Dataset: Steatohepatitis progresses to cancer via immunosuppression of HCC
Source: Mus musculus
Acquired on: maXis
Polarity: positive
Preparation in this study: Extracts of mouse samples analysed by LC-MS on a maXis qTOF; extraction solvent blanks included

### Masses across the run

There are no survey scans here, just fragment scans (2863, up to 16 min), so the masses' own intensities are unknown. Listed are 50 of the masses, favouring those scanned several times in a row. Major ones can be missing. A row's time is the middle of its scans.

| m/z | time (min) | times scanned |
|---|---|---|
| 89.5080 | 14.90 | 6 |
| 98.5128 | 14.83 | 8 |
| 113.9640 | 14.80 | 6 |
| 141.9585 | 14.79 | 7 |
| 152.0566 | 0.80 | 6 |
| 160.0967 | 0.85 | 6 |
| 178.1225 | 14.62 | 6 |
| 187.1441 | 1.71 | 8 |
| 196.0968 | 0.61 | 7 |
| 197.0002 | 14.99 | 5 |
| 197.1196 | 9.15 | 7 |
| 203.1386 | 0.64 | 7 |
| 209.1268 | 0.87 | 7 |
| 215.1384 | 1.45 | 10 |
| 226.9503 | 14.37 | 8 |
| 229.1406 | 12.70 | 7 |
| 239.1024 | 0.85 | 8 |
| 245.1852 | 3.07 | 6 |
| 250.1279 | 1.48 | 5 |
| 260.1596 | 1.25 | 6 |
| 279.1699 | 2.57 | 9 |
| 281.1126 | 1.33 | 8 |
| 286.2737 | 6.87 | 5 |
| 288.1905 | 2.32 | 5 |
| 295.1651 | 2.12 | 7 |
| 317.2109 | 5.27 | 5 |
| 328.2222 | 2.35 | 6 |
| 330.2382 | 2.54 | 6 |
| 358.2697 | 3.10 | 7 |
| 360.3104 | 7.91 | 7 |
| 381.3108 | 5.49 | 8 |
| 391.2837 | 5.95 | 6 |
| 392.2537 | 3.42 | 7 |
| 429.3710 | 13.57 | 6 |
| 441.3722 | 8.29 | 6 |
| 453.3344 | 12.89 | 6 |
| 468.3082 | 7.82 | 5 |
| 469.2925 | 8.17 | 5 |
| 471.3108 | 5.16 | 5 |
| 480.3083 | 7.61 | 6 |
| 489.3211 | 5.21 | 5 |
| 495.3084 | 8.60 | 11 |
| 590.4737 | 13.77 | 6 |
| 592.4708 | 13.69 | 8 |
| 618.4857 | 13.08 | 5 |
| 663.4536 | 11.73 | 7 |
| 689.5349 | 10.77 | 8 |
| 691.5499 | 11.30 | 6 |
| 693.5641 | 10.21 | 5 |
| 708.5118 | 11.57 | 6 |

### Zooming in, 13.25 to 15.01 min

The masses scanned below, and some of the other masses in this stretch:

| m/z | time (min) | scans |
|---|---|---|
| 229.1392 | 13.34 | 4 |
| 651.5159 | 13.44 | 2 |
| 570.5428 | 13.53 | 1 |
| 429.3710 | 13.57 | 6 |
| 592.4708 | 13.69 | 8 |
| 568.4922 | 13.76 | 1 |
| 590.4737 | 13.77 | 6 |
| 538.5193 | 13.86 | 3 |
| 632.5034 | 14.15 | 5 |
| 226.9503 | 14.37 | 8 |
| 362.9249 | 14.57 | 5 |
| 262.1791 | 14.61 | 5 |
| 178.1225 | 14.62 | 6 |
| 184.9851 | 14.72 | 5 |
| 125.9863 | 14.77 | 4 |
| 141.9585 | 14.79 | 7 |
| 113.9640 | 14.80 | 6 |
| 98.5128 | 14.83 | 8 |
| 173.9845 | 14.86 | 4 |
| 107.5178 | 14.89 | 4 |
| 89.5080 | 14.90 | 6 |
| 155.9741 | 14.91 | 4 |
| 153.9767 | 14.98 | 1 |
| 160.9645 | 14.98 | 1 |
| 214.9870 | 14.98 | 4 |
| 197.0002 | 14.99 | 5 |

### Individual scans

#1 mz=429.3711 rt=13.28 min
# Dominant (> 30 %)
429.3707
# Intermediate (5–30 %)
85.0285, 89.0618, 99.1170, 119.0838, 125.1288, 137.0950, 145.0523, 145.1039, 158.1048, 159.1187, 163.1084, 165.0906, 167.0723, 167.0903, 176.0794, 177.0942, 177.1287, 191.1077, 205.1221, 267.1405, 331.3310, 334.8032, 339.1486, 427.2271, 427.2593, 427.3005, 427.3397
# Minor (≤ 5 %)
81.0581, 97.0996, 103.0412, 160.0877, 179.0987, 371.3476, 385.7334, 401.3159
The ion is C29H49O2+. A better scan would help confirm this.

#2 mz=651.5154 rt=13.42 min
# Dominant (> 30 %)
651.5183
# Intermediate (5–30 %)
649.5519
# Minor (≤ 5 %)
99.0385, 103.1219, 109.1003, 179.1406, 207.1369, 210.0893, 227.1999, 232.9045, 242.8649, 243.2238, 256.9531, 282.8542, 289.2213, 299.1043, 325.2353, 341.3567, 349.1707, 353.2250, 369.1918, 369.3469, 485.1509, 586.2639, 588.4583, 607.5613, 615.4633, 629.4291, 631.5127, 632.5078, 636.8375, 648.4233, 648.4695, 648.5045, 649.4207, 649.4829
Ion formula probably C37H72NaO7+. This ion alone may not settle the call.

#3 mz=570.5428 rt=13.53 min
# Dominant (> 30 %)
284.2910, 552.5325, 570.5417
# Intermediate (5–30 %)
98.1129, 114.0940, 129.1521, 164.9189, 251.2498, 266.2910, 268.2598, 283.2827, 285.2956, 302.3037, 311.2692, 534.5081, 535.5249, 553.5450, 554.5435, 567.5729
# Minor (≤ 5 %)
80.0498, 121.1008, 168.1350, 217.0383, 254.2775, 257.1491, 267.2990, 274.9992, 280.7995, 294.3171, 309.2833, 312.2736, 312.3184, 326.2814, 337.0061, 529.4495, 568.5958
Ion formula probably C35H72NO4+.

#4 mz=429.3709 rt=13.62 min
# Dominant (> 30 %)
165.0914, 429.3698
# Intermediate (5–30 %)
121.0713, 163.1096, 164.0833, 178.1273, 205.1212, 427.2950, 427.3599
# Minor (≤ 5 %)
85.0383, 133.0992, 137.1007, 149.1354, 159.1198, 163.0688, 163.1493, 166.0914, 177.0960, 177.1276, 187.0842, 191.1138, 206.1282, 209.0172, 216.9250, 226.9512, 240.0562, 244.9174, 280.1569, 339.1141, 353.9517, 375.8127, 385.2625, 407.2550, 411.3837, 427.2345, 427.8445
The ion is C29H49O2+.
Fragment ions:
- 429.3698 = C29H49O2+ (precursor)
- 205.1212 = C13H17O2+
- 177.1276 = C12H17O+
- 165.0914 = C10H13O2+
- 164.0833 = C10H12O2+•

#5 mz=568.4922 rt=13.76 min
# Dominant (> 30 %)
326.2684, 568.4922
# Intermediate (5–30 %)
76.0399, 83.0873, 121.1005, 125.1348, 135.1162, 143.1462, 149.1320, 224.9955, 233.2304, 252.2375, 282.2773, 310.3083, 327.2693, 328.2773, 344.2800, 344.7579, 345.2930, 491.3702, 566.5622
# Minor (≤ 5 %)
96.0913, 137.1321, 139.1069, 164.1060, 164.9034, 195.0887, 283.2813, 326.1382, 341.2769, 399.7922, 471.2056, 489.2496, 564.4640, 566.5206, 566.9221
The ion is C34H66NO5+.
Fragment ions:
- 568.4922 = C34H66NO5+ (precursor)
- 344.2800 = C19H38NO4+
- 326.2684 = C19H36NO3+
- 282.2773 = C18H36NO+
- 164.1060 = C10H14NO+
- 149.1320 = C11H17+
- 135.1162 = C10H15+
- 121.1005 = C9H13+
- 76.0399 = C2H6NO2+
Chance of each structure for C34H65NO5 [M+H]+:
- CC(C)CCCCCCCCCCCC(=O)OC(CCCCCCCCCCCC(C)C)CC(=O)NCC(=O)O: 0.10
- none of these: 0.90

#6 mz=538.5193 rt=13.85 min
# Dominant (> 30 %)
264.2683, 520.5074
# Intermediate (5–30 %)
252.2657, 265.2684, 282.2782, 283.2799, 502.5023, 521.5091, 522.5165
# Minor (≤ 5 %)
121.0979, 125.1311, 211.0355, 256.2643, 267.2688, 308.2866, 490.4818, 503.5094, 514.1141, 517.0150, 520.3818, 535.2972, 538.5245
Fragments are those of a ceramide. Mass fits Cer 18:1;O2/16:0, C34H67NO3, as [M+H]+.
Fragment ions:
- 538.5245 = C34H68NO3+ (precursor)
- 520.5074 = C34H66NO2+
- 282.2782 = C18H36NO+
- 264.2683 = C18H34N+

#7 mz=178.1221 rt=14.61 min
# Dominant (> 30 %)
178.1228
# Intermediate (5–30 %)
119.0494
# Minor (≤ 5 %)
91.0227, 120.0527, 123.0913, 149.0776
The ion is C11H16NO+.
Fragment ions:
- 178.1228 = C11H16NO+ (precursor)
- 119.0494 = C8H7O+

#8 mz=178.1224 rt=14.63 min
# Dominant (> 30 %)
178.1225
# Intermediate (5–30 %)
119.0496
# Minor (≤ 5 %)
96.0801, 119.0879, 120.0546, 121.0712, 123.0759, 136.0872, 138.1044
Likely formula C11H15NO ([M+H]+, ion C11H16NO+).
Fragment ions:
- 178.1225 = C11H16NO+ (precursor)
- 136.0872 = C9H12O+•
- 119.0496 = C8H7O+
- 96.0801 = C6H10N+

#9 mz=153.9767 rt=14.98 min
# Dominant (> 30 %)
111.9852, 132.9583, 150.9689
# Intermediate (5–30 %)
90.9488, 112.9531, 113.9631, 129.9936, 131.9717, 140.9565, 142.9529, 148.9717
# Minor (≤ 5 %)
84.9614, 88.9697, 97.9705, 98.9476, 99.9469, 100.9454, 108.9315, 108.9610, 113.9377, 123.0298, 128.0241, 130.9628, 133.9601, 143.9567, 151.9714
Reads as inorganic or metal-containing ion.

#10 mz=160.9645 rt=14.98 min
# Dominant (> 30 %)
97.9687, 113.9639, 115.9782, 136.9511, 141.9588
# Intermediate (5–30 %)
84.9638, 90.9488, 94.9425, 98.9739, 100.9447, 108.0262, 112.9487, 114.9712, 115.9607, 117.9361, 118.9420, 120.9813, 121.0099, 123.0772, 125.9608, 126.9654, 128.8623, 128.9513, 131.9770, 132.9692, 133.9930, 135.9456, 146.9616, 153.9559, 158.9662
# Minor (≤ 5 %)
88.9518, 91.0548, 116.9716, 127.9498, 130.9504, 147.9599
Reads as inorganic or metal-containing ion.

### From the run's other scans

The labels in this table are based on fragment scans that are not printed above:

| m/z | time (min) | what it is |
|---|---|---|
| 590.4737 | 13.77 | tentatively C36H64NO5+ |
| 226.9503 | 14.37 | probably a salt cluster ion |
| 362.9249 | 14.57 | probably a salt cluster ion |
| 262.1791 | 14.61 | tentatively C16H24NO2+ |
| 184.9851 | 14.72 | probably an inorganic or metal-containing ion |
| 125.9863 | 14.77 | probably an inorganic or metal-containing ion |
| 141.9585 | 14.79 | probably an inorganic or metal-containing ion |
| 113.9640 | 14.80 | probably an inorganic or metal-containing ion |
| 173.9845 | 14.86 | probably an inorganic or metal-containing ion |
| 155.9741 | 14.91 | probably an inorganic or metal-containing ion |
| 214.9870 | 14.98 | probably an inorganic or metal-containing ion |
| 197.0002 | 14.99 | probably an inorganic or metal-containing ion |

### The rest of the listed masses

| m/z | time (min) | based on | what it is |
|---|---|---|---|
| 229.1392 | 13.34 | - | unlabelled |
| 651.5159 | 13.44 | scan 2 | tentatively C37H72NaO7+ |
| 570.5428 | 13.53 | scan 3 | tentatively C35H72NO4+ |
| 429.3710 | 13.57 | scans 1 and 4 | probably C29H49O2+ |
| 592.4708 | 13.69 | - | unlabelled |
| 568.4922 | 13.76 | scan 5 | C34H66NO5+ |
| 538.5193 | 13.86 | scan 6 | Cer 18:1;O2/16:0, C34H67NO3 [M+H]+ |
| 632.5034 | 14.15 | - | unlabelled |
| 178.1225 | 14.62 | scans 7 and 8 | probably C11H15NO [M+H]+ |
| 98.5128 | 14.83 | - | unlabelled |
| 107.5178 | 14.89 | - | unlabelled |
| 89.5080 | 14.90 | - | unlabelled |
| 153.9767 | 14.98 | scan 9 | probably an inorganic or metal-containing ion |
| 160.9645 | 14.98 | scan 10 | probably an inorganic or metal-containing ion |